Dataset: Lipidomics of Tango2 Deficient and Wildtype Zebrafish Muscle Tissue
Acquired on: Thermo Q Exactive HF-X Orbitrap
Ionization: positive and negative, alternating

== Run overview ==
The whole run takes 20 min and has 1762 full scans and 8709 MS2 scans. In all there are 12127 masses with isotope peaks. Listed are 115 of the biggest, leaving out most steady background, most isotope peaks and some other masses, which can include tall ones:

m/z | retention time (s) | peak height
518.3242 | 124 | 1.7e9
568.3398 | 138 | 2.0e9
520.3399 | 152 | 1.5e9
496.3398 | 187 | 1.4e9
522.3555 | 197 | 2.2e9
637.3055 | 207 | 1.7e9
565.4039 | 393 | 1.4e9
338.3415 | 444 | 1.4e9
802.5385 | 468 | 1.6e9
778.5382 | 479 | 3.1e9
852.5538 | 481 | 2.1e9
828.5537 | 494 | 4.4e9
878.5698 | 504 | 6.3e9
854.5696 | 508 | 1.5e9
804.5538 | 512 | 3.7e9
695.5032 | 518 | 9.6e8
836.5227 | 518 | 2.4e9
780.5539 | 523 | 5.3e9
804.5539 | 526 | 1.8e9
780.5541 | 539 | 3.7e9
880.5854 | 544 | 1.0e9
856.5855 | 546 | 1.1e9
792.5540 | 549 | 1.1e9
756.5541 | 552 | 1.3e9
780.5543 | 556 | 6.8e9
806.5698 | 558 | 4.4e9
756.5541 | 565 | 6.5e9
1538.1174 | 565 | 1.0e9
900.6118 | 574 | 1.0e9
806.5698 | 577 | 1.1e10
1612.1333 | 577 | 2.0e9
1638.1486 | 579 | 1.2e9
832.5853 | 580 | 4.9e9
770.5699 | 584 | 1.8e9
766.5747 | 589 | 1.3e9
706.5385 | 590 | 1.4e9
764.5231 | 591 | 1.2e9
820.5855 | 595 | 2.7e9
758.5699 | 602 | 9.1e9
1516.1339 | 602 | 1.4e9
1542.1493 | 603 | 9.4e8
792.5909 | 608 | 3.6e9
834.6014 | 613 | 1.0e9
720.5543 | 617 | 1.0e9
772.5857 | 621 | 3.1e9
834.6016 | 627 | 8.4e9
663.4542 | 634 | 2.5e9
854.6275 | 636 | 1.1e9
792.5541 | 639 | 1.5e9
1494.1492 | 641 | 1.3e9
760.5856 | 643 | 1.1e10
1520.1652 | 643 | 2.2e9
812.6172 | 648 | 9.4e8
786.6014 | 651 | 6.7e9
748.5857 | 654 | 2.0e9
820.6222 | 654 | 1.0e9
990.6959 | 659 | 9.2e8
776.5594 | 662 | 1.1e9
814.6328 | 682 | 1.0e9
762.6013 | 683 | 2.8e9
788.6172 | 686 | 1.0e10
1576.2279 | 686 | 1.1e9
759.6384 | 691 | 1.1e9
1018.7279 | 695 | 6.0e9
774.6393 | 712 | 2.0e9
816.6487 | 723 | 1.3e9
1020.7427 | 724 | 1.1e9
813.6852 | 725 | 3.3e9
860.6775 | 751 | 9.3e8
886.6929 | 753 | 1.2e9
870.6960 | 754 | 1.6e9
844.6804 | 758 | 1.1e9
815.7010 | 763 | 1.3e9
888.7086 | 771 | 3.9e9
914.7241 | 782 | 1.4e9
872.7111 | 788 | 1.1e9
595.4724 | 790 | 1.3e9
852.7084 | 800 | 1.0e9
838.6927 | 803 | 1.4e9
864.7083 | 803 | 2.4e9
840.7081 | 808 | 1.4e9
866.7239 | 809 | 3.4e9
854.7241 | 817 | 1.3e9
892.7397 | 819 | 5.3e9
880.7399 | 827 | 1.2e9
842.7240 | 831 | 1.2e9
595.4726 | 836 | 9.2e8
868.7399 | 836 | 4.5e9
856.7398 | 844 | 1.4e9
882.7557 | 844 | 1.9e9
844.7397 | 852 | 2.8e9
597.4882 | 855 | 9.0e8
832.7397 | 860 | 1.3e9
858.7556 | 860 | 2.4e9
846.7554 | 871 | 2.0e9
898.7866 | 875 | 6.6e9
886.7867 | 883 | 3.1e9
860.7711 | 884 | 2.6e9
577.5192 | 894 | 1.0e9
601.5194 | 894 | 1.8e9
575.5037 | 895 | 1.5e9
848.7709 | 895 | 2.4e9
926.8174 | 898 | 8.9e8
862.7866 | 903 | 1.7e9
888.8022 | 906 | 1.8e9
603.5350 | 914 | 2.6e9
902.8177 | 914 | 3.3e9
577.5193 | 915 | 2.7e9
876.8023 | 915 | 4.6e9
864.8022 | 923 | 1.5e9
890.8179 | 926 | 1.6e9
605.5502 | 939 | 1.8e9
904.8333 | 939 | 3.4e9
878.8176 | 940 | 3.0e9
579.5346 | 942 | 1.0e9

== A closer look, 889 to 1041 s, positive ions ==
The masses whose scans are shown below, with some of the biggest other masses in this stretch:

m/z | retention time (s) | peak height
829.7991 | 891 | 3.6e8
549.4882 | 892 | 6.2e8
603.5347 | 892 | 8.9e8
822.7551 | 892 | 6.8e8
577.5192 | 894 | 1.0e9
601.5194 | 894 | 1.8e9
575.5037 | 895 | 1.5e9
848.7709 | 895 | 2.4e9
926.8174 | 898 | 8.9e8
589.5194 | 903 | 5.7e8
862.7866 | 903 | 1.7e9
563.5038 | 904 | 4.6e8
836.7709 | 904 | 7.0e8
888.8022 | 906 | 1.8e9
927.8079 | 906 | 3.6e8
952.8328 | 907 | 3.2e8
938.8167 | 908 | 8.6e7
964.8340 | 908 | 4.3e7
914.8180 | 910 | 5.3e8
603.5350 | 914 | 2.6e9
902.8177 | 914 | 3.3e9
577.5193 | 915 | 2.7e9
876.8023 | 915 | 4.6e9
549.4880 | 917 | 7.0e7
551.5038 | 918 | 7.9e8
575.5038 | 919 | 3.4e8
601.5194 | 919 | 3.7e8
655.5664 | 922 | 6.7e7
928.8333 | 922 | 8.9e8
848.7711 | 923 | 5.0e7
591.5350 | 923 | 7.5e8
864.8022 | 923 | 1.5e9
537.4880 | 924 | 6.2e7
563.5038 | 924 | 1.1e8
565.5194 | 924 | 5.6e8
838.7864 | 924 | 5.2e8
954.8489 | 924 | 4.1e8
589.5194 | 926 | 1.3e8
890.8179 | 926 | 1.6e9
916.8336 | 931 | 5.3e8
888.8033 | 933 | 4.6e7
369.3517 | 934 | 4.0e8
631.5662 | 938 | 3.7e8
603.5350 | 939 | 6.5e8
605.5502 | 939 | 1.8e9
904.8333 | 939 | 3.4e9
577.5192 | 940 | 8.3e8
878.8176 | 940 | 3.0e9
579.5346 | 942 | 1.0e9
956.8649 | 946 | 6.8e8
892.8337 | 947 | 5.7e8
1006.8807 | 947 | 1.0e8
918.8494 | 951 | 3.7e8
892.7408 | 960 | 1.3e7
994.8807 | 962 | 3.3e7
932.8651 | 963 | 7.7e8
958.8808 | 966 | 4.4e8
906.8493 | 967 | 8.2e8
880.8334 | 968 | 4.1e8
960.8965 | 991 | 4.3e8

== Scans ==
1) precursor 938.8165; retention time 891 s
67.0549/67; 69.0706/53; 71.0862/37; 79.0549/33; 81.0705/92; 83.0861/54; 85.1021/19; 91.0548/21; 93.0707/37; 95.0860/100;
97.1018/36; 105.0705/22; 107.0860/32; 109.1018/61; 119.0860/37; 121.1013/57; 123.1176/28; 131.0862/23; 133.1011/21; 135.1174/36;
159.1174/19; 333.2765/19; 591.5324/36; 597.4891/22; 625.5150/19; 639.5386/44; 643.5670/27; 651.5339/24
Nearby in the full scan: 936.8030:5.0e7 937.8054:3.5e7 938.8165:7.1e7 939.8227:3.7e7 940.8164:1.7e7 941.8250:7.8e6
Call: Lipid: TG 57:6 (C60H104O6, [M+NH4]+).
Assigned peaks: 67.0549 = C5H7+ | 69.0706 = C5H9+ | 71.0862 = C5H11+ | 79.0549 = C6H7+ | 81.0705 = C6H9+ | 83.0861 = C6H11+ | 85.1021 = C6H13+ | 91.0548 = C7H7+ | 93.0707 = C7H9+ | 95.0860 = C7H11+ | 97.1018 = C7H13+ | 105.0705 = C8H9+ | 107.0860 = C8H11+ | 109.1018 = C8H13+ | 119.0860 = C9H11+ | 121.1013 = C9H13+ | 123.1176 = C9H15+ | 131.0862 = C10H11+ | 133.1011 = C10H13+ | 135.1174 = C10H15+ | 159.1174 = C12H15+ | 597.4891 = C39H65O4+ | 639.5386 = C42H71O4+ | 643.5670 = C42H75O4+

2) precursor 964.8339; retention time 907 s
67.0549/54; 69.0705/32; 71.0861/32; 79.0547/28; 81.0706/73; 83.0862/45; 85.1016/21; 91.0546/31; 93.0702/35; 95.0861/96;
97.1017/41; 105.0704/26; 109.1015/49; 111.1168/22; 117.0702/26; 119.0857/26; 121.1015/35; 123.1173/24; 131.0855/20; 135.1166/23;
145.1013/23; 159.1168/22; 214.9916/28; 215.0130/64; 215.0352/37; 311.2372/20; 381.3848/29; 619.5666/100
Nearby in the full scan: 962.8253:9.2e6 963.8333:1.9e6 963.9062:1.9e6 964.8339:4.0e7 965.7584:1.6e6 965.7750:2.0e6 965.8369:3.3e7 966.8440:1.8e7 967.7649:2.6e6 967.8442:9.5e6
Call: Ion C62H110NO6+, likely [M+NH4]+ of C62H106O6; structure open. Estimated probability 0.96. Likely class: Glycerolipids.
Assigned peaks: 67.0549 = C5H7+ | 69.0705 = C5H9+ | 71.0861 = C5H11+ | 79.0547 = C6H7+ | 81.0706 = C6H9+ | 83.0862 = C6H11+ | 85.1016 = C6H13+ | 91.0546 = C7H7+ | 93.0702 = C7H9+ | 95.0861 = C7H11+ | 97.1017 = C7H13+ | 105.0704 = C8H9+ | 109.1015 = C8H13+ | 111.1168 = C8H15+ | 117.0702 = C9H9+ | 119.0857 = C9H11+ | 121.1015 = C9H13+ | 123.1173 = C9H15+ | 131.0855 = C10H11+ | 135.1166 = C10H15+ | 145.1013 = C11H13+ | 159.1168 = C12H15+ | 215.0352 = C12H7O4+ | 311.2372 = C22H31O+ | 619.5666 = C40H75O4+

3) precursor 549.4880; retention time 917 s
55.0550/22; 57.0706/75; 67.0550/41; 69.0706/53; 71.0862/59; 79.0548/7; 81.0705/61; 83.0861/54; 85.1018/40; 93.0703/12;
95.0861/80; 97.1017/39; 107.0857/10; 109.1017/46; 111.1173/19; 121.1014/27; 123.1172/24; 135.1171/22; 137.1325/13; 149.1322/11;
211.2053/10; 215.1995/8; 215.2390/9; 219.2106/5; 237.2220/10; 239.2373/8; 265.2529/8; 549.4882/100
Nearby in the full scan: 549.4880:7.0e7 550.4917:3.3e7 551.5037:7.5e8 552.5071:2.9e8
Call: Ion formula C35H65O4+; adduct and structure open. Estimated probability 1.00. Likely class: Glycerolipids.
Assigned peaks: 55.0550 = C4H7+ | 57.0706 = C4H9+ | 67.0550 = C5H7+ | 69.0706 = C5H9+ | 71.0862 = C5H11+ | 79.0548 = C6H7+ | 81.0705 = C6H9+ | 83.0861 = C6H11+ | 85.1018 = C6H13+ | 93.0703 = C7H9+ | 95.0861 = C7H11+ | 97.1017 = C7H13+ | 107.0857 = C8H11+ | 109.1017 = C8H13+ | 111.1173 = C8H15+ | 121.1014 = C9H13+ | 123.1172 = C9H15+ | 135.1171 = C10H15+ | 137.1325 = C10H17+ | 149.1322 = C11H17+ | 219.2106 = C16H27+ | 237.2220 = C16H29O+ | 239.2373 = C16H31O+ | 265.2529 = C18H33O+ | 549.4882 = C35H65O4+ (precursor)

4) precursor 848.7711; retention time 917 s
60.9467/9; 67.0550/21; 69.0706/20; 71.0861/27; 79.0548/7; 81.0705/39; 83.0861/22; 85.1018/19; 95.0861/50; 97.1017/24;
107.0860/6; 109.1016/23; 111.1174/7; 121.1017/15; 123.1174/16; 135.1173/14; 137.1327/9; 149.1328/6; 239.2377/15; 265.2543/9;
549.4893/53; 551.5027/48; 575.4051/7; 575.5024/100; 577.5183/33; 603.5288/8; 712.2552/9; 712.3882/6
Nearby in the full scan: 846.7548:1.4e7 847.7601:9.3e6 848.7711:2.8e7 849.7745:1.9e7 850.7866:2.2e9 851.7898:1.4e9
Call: triacylglycerol; TG 50:2; C53H98O6; [M+NH4]+. Sum composition; the individual chains are not resolved.
Assigned peaks: 67.0550 = C5H7+ | 69.0706 = C5H9+ | 71.0861 = C5H11+ | 79.0548 = C6H7+ | 81.0705 = C6H9+ | 83.0861 = C6H11+ | 85.1018 = C6H13+ | 95.0861 = C7H11+ | 97.1017 = C7H13+ | 107.0860 = C8H11+ | 109.1016 = C8H13+ | 111.1174 = C8H15+ | 121.1017 = C9H13+ | 123.1174 = C9H15+ | 135.1173 = C10H15+ | 137.1327 = C10H17+ | 149.1328 = C11H17+ | 239.2377 = C16H31O+ | 265.2543 = C18H33O+ | 549.4893 = C35H65O4+

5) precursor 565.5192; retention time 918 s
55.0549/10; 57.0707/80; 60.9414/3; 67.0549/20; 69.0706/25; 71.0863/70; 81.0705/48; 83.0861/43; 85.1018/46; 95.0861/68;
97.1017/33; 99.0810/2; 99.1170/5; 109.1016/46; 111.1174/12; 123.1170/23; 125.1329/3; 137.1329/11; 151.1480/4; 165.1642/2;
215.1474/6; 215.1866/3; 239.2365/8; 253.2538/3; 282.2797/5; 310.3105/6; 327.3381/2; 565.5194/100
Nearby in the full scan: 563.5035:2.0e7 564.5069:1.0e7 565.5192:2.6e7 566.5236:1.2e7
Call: Ion formula C36H69O4+; adduct and structure open. Estimated probability 0.93.
Assigned peaks: 55.0549 = C4H7+ | 57.0707 = C4H9+ | 67.0549 = C5H7+ | 69.0706 = C5H9+ | 71.0863 = C5H11+ | 81.0705 = C6H9+ | 83.0861 = C6H11+ | 85.1018 = C6H13+ | 95.0861 = C7H11+ | 97.1017 = C7H13+ | 99.1170 = C7H15+ | 109.1016 = C8H13+ | 111.1174 = C8H15+ | 123.1170 = C9H15+ | 125.1329 = C9H17+ | 137.1329 = C10H17+ | 151.1480 = C11H19+ | 565.5194 = C36H69O4+ (precursor)

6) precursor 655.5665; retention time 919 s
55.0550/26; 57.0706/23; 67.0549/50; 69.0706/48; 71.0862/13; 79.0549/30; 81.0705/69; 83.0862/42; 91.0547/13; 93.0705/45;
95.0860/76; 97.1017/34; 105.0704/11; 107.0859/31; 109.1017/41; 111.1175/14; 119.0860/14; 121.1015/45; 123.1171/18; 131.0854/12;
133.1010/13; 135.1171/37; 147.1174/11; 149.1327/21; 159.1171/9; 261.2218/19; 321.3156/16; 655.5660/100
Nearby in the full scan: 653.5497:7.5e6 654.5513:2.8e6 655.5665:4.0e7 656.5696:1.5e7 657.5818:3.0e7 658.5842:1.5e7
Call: Best ion formula, uncertain: C43H75O4+.
Assigned peaks: 55.0550 = C4H7+ | 57.0706 = C4H9+ | 67.0549 = C5H7+ | 69.0706 = C5H9+ | 71.0862 = C5H11+ | 79.0549 = C6H7+ | 81.0705 = C6H9+ | 83.0862 = C6H11+ | 91.0547 = C7H7+ | 93.0705 = C7H9+ | 95.0860 = C7H11+ | 97.1017 = C7H13+ | 105.0704 = C8H9+ | 107.0859 = C8H11+ | 109.1017 = C8H13+ | 111.1175 = C8H15+ | 119.0860 = C9H11+ | 121.1015 = C9H13+ | 123.1171 = C9H15+ | 131.0854 = C10H11+ | 133.1010 = C10H13+ | 135.1171 = C10H15+ | 147.1174 = C11H15+ | 149.1327 = C11H17+ | 159.1171 = C12H15+ | 261.2218 = C18H29O+ | 321.3156 = C22H41O+ | 655.5660 = C43H75O4+ (precursor)

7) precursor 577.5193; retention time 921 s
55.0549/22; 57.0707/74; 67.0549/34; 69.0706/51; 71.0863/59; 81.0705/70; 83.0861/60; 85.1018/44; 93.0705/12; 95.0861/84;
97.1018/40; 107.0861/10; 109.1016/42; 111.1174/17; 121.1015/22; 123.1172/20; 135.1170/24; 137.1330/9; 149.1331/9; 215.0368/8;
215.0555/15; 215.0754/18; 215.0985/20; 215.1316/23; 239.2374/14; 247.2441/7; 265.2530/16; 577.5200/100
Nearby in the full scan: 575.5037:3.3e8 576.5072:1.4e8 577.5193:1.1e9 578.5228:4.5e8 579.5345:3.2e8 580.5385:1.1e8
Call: Ion formula C37H69O4+; adduct and structure open. Estimated probability 1.00. Likely class: Glycerolipids.
Assigned peaks: 55.0549 = C4H7+ | 57.0707 = C4H9+ | 67.0549 = C5H7+ | 69.0706 = C5H9+ | 71.0863 = C5H11+ | 81.0705 = C6H9+ | 83.0861 = C6H11+ | 85.1018 = C6H13+ | 93.0705 = C7H9+ | 95.0861 = C7H11+ | 97.1018 = C7H13+ | 107.0861 = C8H11+ | 109.1016 = C8H13+ | 111.1174 = C8H15+ | 121.1015 = C9H13+ | 123.1172 = C9H15+ | 135.1170 = C10H15+ | 137.1330 = C10H17+ | 149.1331 = C11H17+ | 239.2374 = C16H31O+ | 247.2441 = C18H31+ | 265.2530 = C18H33O+ | 577.5200 = C37H69O4+ (precursor)

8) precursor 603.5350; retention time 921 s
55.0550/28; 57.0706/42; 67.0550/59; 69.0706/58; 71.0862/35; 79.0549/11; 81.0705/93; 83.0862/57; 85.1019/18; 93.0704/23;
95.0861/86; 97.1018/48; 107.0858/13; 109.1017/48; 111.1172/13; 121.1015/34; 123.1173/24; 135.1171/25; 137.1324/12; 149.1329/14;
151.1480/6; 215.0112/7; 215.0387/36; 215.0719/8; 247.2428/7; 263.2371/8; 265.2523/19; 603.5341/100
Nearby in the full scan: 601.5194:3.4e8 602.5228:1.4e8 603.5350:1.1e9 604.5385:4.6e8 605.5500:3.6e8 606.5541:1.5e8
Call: Ion formula C39H71O4+; adduct and structure open. Estimated probability 1.00. Likely class: Glycerolipids.
Assigned peaks: 55.0550 = C4H7+ | 57.0706 = C4H9+ | 67.0550 = C5H7+ | 69.0706 = C5H9+ | 71.0862 = C5H11+ | 79.0549 = C6H7+ | 81.0705 = C6H9+ | 83.0862 = C6H11+ | 85.1019 = C6H13+ | 93.0704 = C7H9+ | 95.0861 = C7H11+ | 97.1018 = C7H13+ | 107.0858 = C8H11+ | 109.1017 = C8H13+ | 111.1172 = C8H15+ | 121.1015 = C9H13+ | 123.1173 = C9H15+ | 135.1171 = C10H15+ | 137.1324 = C10H17+ | 149.1329 = C11H17+ | 151.1480 = C11H19+ | 247.2428 = C18H31+ | 263.2371 = C18H31O+ | 603.5341 = C39H71O4+ (precursor)

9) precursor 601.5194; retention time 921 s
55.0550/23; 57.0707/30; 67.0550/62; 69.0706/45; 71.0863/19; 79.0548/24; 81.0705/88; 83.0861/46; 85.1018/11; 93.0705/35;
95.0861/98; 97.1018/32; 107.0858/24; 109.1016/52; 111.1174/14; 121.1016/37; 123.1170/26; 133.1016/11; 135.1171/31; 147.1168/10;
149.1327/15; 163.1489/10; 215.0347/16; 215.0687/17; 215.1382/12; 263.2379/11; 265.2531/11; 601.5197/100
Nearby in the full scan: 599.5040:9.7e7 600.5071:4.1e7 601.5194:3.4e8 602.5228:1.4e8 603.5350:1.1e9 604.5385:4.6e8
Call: Ion formula C39H69O4+; adduct and structure open. Estimated probability 0.99. Likely class: Glycerolipids.
Assigned peaks: 55.0550 = C4H7+ | 57.0707 = C4H9+ | 67.0550 = C5H7+ | 69.0706 = C5H9+ | 71.0863 = C5H11+ | 79.0548 = C6H7+ | 81.0705 = C6H9+ | 83.0861 = C6H11+ | 85.1018 = C6H13+ | 93.0705 = C7H9+ | 95.0861 = C7H11+ | 97.1018 = C7H13+ | 107.0858 = C8H11+ | 109.1016 = C8H13+ | 111.1174 = C8H15+ | 121.1016 = C9H13+ | 123.1170 = C9H15+ | 133.1016 = C10H13+ | 135.1171 = C10H15+ | 147.1168 = C11H15+ | 149.1327 = C11H17+ | 163.1489 = C12H19+ | 263.2379 = C18H31O+ | 265.2531 = C18H33O+ | 601.5197 = C39H69O4+ (precursor)

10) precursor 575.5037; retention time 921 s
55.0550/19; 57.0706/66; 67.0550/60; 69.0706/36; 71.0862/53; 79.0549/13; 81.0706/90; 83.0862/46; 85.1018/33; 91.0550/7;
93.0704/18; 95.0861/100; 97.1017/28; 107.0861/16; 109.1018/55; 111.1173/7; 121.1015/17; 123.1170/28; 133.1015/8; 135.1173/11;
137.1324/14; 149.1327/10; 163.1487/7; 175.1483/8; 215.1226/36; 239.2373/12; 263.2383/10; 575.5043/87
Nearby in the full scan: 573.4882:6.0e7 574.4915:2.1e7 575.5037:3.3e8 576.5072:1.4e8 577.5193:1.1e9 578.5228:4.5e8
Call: Ion formula C37H67O4+; adduct and structure open. Estimated probability 1.00. Likely class: Glycerolipids.
Assigned peaks: 55.0550 = C4H7+ | 57.0706 = C4H9+ | 67.0550 = C5H7+ | 69.0706 = C5H9+ | 71.0862 = C5H11+ | 79.0549 = C6H7+ | 81.0706 = C6H9+ | 83.0862 = C6H11+ | 85.1018 = C6H13+ | 91.0550 = C7H7+ | 93.0704 = C7H9+ | 95.0861 = C7H11+ | 97.1017 = C7H13+ | 107.0861 = C8H11+ | 109.1018 = C8H13+ | 111.1173 = C8H15+ | 121.1015 = C9H13+ | 123.1170 = C9H15+ | 133.1015 = C10H13+ | 135.1173 = C10H15+ | 137.1324 = C10H17+ | 149.1327 = C11H17+ | 163.1487 = C12H19+ | 175.1483 = C13H19+ | 239.2373 = C16H31O+ | 263.2383 = C18H31O+ | 575.5043 = C37H67O4+ (precursor)

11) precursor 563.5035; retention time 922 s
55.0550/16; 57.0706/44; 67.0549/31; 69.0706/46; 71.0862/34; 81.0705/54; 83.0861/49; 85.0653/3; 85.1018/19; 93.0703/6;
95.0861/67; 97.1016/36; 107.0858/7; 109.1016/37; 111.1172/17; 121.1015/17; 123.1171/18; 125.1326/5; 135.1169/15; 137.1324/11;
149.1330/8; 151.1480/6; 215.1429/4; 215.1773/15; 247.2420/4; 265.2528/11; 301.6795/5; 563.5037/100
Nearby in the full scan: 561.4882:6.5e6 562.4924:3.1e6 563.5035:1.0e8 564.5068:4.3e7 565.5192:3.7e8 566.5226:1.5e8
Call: Ion formula C36H67O4+; adduct and structure open. Estimated probability 0.99.
Assigned peaks: 55.0550 = C4H7+ | 57.0706 = C4H9+ | 67.0549 = C5H7+ | 69.0706 = C5H9+ | 71.0862 = C5H11+ | 81.0705 = C6H9+ | 83.0861 = C6H11+ | 85.0653 = C5H9O+ | 85.1018 = C6H13+ | 93.0703 = C7H9+ | 95.0861 = C7H11+ | 97.1016 = C7H13+ | 107.0858 = C8H11+ | 109.1016 = C8H13+ | 111.1172 = C8H15+ | 121.1015 = C9H13+ | 123.1171 = C9H15+ | 125.1326 = C9H17+ | 135.1169 = C10H15+ | 137.1324 = C10H17+ | 149.1330 = C11H17+ | 151.1480 = C11H19+ | 247.2420 = C18H31+ | 265.2528 = C18H33O+ | 563.5037 = C36H67O4+ (precursor)

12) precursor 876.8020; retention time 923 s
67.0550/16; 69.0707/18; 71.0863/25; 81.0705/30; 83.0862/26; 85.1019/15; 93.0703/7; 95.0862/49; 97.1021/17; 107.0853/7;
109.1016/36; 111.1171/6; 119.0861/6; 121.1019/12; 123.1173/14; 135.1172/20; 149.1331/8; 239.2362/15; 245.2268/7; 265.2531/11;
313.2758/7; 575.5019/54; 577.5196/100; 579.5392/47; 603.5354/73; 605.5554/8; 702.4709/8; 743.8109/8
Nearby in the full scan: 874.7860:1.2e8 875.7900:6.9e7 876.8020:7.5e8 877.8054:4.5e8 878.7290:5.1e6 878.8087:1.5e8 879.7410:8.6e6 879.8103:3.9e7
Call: [M+NH4]+ of TG 52:2, C55H102O6 (rule-based lipid annotation).
Assigned peaks: 67.0550 = C5H7+ | 69.0707 = C5H9+ | 71.0863 = C5H11+ | 81.0705 = C6H9+ | 83.0862 = C6H11+ | 85.1019 = C6H13+ | 93.0703 = C7H9+ | 95.0862 = C7H11+ | 97.1021 = C7H13+ | 107.0853 = C8H11+ | 109.1016 = C8H13+ | 111.1171 = C8H15+ | 119.0861 = C9H11+ | 121.1019 = C9H13+ | 123.1173 = C9H15+ | 135.1172 = C10H15+ | 149.1331 = C11H17+ | 245.2268 = C18H29+ | 265.2531 = C18H33O+ | 313.2758 = C19H37O3+ | 577.5196 = C37H69O4+ | 579.5392 = C37H71O4+ | 603.5354 = C39H71O4+ | 605.5554 = C39H73O4+

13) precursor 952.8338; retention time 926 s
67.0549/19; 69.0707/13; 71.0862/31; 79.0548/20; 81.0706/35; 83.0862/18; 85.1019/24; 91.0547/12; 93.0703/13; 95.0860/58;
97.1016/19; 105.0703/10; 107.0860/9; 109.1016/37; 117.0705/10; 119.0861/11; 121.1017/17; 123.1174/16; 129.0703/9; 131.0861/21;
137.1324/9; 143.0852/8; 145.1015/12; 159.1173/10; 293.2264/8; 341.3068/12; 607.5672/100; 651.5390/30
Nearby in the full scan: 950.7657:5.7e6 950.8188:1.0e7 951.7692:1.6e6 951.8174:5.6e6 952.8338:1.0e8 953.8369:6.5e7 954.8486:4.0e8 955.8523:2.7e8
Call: Level 3: TG 58:6 | C61H106O6 | [M+NH4]+.
Assigned peaks: 67.0549 = C5H7+ | 69.0707 = C5H9+ | 71.0862 = C5H11+ | 79.0548 = C6H7+ | 81.0706 = C6H9+ | 83.0862 = C6H11+ | 85.1019 = C6H13+ | 91.0547 = C7H7+ | 93.0703 = C7H9+ | 95.0860 = C7H11+ | 97.1016 = C7H13+ | 105.0703 = C8H9+ | 107.0860 = C8H11+ | 109.1016 = C8H13+ | 117.0705 = C9H9+ | 119.0861 = C9H11+ | 121.1017 = C9H13+ | 123.1174 = C9H15+ | 129.0703 = C10H9+ | 131.0861 = C10H11+ | 137.1324 = C10H17+ | 143.0852 = C11H11+ | 145.1015 = C11H13+ | 159.1173 = C12H15+ | 293.2264 = C22H29+ | 341.3068 = C21H41O3+ | 607.5672 = C39H75O4+ | 651.5390 = C43H71O4+

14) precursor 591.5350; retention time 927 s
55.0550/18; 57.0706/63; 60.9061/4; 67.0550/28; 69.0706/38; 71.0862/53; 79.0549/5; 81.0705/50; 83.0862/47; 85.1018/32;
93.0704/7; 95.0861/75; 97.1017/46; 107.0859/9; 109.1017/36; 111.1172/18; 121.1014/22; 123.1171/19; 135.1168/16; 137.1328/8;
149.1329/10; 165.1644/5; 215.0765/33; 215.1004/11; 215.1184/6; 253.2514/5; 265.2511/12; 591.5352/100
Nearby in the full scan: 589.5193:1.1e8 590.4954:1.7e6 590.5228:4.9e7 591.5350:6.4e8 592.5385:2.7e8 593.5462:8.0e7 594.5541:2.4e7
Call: Ion formula C38H71O4+; adduct and structure open. Estimated probability 1.00. Likely class: Glycerolipids.
Assigned peaks: 55.0550 = C4H7+ | 57.0706 = C4H9+ | 67.0550 = C5H7+ | 69.0706 = C5H9+ | 71.0862 = C5H11+ | 79.0549 = C6H7+ | 81.0705 = C6H9+ | 83.0862 = C6H11+ | 85.1018 = C6H13+ | 93.0704 = C7H9+ | 95.0861 = C7H11+ | 97.1017 = C7H13+ | 107.0859 = C8H11+ | 109.1017 = C8H13+ | 111.1172 = C8H15+ | 121.1014 = C9H13+ | 123.1171 = C9H15+ | 135.1168 = C10H15+ | 137.1328 = C10H17+ | 149.1329 = C11H17+ | 165.1644 = C12H21+ | 591.5352 = C38H71O4+ (precursor)

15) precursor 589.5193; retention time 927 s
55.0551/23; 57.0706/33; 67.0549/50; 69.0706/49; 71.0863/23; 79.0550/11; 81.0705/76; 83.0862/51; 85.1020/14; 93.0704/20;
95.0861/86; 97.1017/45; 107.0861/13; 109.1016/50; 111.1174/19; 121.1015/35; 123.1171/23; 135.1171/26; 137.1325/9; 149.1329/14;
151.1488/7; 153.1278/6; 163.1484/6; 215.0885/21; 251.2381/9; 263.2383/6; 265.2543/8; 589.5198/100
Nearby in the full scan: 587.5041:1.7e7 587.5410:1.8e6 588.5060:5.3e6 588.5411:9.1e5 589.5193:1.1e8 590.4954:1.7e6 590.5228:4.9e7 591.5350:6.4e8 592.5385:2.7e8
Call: Ion formula C38H69O4+; adduct and structure open. Estimated probability 0.99. Likely class: Glycerolipids.
Assigned peaks: 55.0551 = C4H7+ | 57.0706 = C4H9+ | 67.0549 = C5H7+ | 69.0706 = C5H9+ | 71.0863 = C5H11+ | 79.0550 = C6H7+ | 81.0705 = C6H9+ | 83.0862 = C6H11+ | 85.1020 = C6H13+ | 93.0704 = C7H9+ | 95.0861 = C7H11+ | 97.1017 = C7H13+ | 107.0861 = C8H11+ | 109.1016 = C8H13+ | 111.1174 = C8H15+ | 121.1015 = C9H13+ | 123.1171 = C9H15+ | 135.1171 = C10H15+ | 137.1325 = C10H17+ | 149.1329 = C11H17+ | 151.1488 = C11H19+ | 153.1278 = C10H17O+ | 163.1484 = C12H19+ | 251.2381 = C17H31O+ | 263.2383 = C18H31O+ | 265.2543 = C18H33O+ | 589.5198 = C38H69O4+ (precursor)

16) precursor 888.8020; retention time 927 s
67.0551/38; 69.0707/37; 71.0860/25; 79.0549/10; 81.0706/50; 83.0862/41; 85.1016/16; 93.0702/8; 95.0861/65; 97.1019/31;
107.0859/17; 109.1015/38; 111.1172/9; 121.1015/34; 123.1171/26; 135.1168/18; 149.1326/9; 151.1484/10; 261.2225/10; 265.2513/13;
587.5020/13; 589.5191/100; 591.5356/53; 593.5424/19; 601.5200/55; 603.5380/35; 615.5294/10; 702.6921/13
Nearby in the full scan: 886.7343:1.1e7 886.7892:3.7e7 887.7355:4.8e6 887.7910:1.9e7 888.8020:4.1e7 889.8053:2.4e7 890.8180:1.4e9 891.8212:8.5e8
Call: triacylglycerol; TG 53:3; C56H102O6; [M+NH4]+.
Assigned peaks: 67.0551 = C5H7+ | 69.0707 = C5H9+ | 71.0860 = C5H11+ | 79.0549 = C6H7+ | 81.0706 = C6H9+ | 83.0862 = C6H11+ | 85.1016 = C6H13+ | 93.0702 = C7H9+ | 95.0861 = C7H11+ | 97.1019 = C7H13+ | 107.0859 = C8H11+ | 109.1015 = C8H13+ | 111.1172 = C8H15+ | 121.1015 = C9H13+ | 123.1171 = C9H15+ | 135.1168 = C10H15+ | 149.1326 = C11H17+ | 151.1484 = C11H19+ | 261.2225 = C18H29O+ | 589.5191 = C38H69O4+ | 591.5356 = C38H71O4+ | 601.5200 = C39H69O4+ | 603.5380 = C39H71O4+

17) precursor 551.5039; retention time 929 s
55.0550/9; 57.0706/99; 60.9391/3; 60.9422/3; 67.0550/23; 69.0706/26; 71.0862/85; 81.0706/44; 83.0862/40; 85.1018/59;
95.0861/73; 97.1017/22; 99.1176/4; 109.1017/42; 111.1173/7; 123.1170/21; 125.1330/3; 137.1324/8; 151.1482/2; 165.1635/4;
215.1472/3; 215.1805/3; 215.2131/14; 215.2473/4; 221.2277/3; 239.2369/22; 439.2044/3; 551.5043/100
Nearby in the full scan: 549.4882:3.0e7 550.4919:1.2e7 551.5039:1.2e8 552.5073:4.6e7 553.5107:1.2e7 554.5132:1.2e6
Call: Ion formula C35H67O4+; adduct and structure open. Estimated probability 1.00. Likely class: Glycerolipids.
Assigned peaks: 55.0550 = C4H7+ | 57.0706 = C4H9+ | 67.0550 = C5H7+ | 69.0706 = C5H9+ | 71.0862 = C5H11+ | 81.0706 = C6H9+ | 83.0862 = C6H11+ | 85.1018 = C6H13+ | 95.0861 = C7H11+ | 97.1017 = C7H13+ | 99.1176 = C7H15+ | 109.1017 = C8H13+ | 111.1173 = C8H15+ | 123.1170 = C9H15+ | 137.1324 = C10H17+ | 551.5043 = C35H67O4+ (precursor)

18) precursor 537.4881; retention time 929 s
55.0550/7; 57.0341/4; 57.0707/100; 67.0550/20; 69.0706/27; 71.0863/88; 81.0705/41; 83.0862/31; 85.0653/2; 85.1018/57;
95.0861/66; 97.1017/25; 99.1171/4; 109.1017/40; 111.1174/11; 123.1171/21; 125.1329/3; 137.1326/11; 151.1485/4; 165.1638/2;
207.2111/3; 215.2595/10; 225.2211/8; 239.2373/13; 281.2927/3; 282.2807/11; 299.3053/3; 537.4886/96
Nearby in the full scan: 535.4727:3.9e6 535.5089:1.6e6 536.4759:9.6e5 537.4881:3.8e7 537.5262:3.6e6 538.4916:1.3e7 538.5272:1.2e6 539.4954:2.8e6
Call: Best ion formula, uncertain: C34H65O4+.
Assigned peaks: 55.0550 = C4H7+ | 57.0341 = C3H5O+ | 57.0707 = C4H9+ | 67.0550 = C5H7+ | 69.0706 = C5H9+ | 71.0863 = C5H11+ | 81.0705 = C6H9+ | 83.0862 = C6H11+ | 85.1018 = C6H13+ | 95.0861 = C7H11+ | 97.1017 = C7H13+ | 99.1171 = C7H15+ | 109.1017 = C8H13+ | 111.1174 = C8H15+ | 123.1171 = C9H15+ | 137.1326 = C10H17+ | 239.2373 = C16H31O+ | 537.4886 = C34H65O4+ (precursor)

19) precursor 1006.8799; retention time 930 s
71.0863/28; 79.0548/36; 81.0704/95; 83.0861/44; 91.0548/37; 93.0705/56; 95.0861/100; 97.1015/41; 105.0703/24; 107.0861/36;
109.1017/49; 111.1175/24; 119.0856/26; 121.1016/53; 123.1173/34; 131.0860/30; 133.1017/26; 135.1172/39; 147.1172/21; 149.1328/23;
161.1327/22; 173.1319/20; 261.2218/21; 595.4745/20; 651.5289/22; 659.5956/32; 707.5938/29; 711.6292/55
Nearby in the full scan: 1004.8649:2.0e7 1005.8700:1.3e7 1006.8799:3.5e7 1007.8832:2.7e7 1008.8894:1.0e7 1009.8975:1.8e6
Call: Lipid: TG 62:7 (C65H112O6, [M+NH4]+). Only the total of carbons and double bonds is known.
Assigned peaks: 71.0863 = C5H11+ | 79.0548 = C6H7+ | 81.0704 = C6H9+ | 83.0861 = C6H11+ | 91.0548 = C7H7+ | 93.0705 = C7H9+ | 95.0861 = C7H11+ | 97.1015 = C7H13+ | 105.0703 = C8H9+ | 107.0861 = C8H11+ | 109.1017 = C8H13+ | 111.1175 = C8H15+ | 119.0856 = C9H11+ | 121.1016 = C9H13+ | 123.1173 = C9H15+ | 131.0860 = C10H11+ | 133.1017 = C10H13+ | 135.1172 = C10H15+ | 147.1172 = C11H15+ | 149.1328 = C11H17+ | 161.1327 = C12H17+ | 261.2218 = C18H29O+ | 595.4745 = C39H63O4+ | 711.6292 = C47H83O4+

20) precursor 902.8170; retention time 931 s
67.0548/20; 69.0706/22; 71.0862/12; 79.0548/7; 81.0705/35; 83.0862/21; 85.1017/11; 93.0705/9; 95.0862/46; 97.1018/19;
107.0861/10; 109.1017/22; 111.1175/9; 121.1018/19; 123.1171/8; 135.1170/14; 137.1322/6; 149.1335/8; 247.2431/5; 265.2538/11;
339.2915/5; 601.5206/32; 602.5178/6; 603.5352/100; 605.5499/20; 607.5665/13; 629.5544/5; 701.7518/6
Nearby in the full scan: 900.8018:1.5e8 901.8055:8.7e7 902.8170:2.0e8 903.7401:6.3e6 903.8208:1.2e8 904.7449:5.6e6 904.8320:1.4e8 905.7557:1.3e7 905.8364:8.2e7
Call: Lipid: TG 54:3 (C57H104O6, [M+NH4]+). Only the total of carbons and double bonds is known.
Assigned peaks: 67.0548 = C5H7+ | 69.0706 = C5H9+ | 71.0862 = C5H11+ | 79.0548 = C6H7+ | 81.0705 = C6H9+ | 83.0862 = C6H11+ | 85.1017 = C6H13+ | 93.0705 = C7H9+ | 95.0862 = C7H11+ | 97.1018 = C7H13+ | 107.0861 = C8H11+ | 109.1017 = C8H13+ | 111.1175 = C8H15+ | 121.1018 = C9H13+ | 123.1171 = C9H15+ | 135.1170 = C10H15+ | 137.1322 = C10H17+ | 149.1335 = C11H17+ | 247.2431 = C18H31+ | 265.2538 = C18H33O+ | 339.2915 = C21H39O3+ | 601.5206 = C39H69O4+ | 602.5178 = C38H68NO4+ | 603.5352 = C39H71O4+ | 607.5665 = C39H75O4+ | 629.5544 = C41H73O4+

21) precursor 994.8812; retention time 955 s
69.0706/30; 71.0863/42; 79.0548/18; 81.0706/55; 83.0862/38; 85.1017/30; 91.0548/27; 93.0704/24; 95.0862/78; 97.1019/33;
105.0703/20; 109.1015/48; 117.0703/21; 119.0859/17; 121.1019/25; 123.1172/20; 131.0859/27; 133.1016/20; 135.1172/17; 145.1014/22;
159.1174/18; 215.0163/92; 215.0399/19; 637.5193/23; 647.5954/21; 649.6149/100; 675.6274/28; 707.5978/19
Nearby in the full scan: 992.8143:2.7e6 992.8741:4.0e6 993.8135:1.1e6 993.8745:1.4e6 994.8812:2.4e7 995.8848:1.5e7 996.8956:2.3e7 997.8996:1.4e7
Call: Lipid: TG 61:6 (C64H112O6, [M+NH4]+).
Assigned peaks: 69.0706 = C5H9+ | 71.0863 = C5H11+ | 79.0548 = C6H7+ | 81.0706 = C6H9+ | 83.0862 = C6H11+ | 85.1017 = C6H13+ | 91.0548 = C7H7+ | 93.0704 = C7H9+ | 95.0862 = C7H11+ | 97.1019 = C7H13+ | 105.0703 = C8H9+ | 109.1015 = C8H13+ | 117.0703 = C9H9+ | 119.0859 = C9H11+ | 121.1019 = C9H13+ | 123.1172 = C9H15+ | 131.0859 = C10H11+ | 133.1016 = C10H13+ | 135.1172 = C10H15+ | 145.1014 = C11H13+ | 159.1174 = C12H15+ | 637.5193 = C42H69O4+ | 649.6149 = C42H81O4+ | 707.5978 = C47H79O4+

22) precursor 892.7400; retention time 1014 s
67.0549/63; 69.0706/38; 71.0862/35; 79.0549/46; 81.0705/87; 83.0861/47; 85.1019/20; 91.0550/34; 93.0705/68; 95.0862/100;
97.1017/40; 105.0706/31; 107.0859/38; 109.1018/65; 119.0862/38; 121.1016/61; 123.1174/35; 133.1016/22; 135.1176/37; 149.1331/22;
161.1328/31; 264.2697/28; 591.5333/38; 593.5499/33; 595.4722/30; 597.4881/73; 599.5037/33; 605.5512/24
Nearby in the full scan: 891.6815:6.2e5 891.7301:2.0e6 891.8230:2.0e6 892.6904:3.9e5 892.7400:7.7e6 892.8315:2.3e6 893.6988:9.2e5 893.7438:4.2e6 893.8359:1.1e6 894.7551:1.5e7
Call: Ion formula C57H98NO6+; adduct and structure open. Estimated probability 0.97. Likely class: Glycerolipids. This scan alone may not settle the call.
Assigned peaks: 67.0549 = C5H7+ | 69.0706 = C5H9+ | 71.0862 = C5H11+ | 79.0549 = C6H7+ | 81.0705 = C6H9+ | 83.0861 = C6H11+ | 85.1019 = C6H13+ | 91.0550 = C7H7+ | 93.0705 = C7H9+ | 95.0862 = C7H11+ | 97.1017 = C7H13+ | 105.0706 = C8H9+ | 107.0859 = C8H11+ | 109.1018 = C8H13+ | 119.0862 = C9H11+ | 121.1016 = C9H13+ | 123.1174 = C9H15+ | 133.1016 = C10H13+ | 135.1176 = C10H15+ | 149.1331 = C11H17+ | 161.1328 = C12H17+ | 264.2697 = C18H34N+ | 595.4722 = C39H63O4+ | 597.4881 = C39H65O4+ | 599.5037 = C39H67O4+ | 605.5512 = C39H73O4+

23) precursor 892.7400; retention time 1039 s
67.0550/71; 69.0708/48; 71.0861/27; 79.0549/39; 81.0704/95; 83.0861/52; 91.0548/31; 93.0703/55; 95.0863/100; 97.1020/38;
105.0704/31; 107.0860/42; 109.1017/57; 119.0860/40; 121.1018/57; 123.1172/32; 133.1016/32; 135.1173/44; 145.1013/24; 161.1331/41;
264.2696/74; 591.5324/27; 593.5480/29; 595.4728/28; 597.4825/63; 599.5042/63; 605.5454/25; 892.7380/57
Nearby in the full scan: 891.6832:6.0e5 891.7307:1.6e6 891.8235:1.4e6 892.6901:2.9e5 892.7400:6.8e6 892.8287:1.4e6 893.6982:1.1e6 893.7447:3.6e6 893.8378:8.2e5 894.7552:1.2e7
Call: Ion formula C57H98NO6+; adduct and structure open. Estimated probability 1.00. Likely class: Glycerolipids.
Assigned peaks: 67.0550 = C5H7+ | 69.0708 = C5H9+ | 71.0861 = C5H11+ | 79.0549 = C6H7+ | 81.0704 = C6H9+ | 83.0861 = C6H11+ | 91.0548 = C7H7+ | 93.0703 = C7H9+ | 95.0863 = C7H11+ | 97.1020 = C7H13+ | 105.0704 = C8H9+ | 107.0860 = C8H11+ | 109.1017 = C8H13+ | 119.0860 = C9H11+ | 121.1018 = C9H13+ | 123.1172 = C9H15+ | 133.1016 = C10H13+ | 135.1173 = C10H15+ | 145.1013 = C11H13+ | 161.1331 = C12H17+ | 264.2696 = C18H34N+ | 595.4728 = C39H63O4+ | 599.5042 = C39H67O4+ | 892.7380 = C57H98NO6+ (precursor)

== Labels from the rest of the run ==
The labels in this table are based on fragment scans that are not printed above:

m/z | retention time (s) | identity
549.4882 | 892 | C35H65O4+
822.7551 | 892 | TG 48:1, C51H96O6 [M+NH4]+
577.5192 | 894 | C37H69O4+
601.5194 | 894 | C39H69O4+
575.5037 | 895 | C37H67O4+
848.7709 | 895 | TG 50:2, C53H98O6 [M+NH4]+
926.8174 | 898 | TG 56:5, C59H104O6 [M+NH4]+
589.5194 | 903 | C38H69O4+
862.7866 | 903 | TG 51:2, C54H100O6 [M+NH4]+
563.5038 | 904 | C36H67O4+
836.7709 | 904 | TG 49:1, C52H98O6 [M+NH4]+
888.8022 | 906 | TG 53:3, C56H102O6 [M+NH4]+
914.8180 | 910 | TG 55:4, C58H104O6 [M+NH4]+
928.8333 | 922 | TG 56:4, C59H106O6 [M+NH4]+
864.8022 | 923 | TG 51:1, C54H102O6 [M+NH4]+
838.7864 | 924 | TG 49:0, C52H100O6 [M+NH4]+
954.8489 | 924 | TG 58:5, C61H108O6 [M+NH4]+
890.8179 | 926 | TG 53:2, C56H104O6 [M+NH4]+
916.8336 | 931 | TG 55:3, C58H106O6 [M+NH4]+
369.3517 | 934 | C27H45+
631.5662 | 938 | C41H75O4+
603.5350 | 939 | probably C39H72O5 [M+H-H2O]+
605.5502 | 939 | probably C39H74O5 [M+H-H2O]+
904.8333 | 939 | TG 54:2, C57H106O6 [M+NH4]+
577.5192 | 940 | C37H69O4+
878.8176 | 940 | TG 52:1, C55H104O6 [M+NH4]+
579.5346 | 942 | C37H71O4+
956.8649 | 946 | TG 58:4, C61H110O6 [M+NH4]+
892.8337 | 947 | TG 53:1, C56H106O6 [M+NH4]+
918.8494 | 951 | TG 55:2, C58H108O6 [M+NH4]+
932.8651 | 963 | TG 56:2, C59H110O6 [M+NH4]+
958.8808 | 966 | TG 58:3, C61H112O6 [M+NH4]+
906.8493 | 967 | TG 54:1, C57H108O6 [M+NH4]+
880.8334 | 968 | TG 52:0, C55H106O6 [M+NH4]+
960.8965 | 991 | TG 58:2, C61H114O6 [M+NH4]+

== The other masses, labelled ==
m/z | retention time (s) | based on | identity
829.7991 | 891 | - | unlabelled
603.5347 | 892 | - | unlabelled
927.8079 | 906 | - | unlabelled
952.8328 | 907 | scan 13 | TG 58:6, C61H106O6 [M+NH4]+
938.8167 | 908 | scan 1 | TG 57:6, C60H104O6 [M+NH4]+
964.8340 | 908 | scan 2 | probably C62H106O6 [M+NH4]+
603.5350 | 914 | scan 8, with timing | C39H71O4+, probably an in-source fragment of the molecule that gives 876.8023 (TG 52:2)
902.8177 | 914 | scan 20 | TG 54:3, C57H104O6 [M+NH4]+
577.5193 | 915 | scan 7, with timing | C37H69O4+, probably an in-source fragment of the molecule that gives 876.8023 (TG 52:2)
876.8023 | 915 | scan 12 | TG 52:2, C55H102O6 [M+NH4]+
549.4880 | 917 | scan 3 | C35H65O4+
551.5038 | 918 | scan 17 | C35H67O4+
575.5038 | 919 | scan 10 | C37H67O4+
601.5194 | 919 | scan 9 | C39H69O4+
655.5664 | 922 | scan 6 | tentatively C43H75O4+
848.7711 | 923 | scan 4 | TG 50:2, C53H98O6 [M+NH4]+
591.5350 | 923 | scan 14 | C38H71O4+
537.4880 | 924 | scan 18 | tentatively C34H65O4+
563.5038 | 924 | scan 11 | C36H67O4+
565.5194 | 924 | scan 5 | C36H69O4+
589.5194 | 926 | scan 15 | C38H69O4+
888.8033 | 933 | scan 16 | TG 53:3, C56H102O6 [M+NH4]+
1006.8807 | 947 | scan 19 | TG 62:7, C65H112O6 [M+NH4]+
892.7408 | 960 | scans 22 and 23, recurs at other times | probably C57H98NO6+ (perhaps background, or a peak's tail)
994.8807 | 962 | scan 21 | TG 61:6, C64H112O6 [M+NH4]+

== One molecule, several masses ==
- At 915 s, 3 masses probably come from one molecule, TG 52:2 (C55H102O6): 876.8023 [M+NH4]+, 577.5193 fragment and 603.5350 fragment.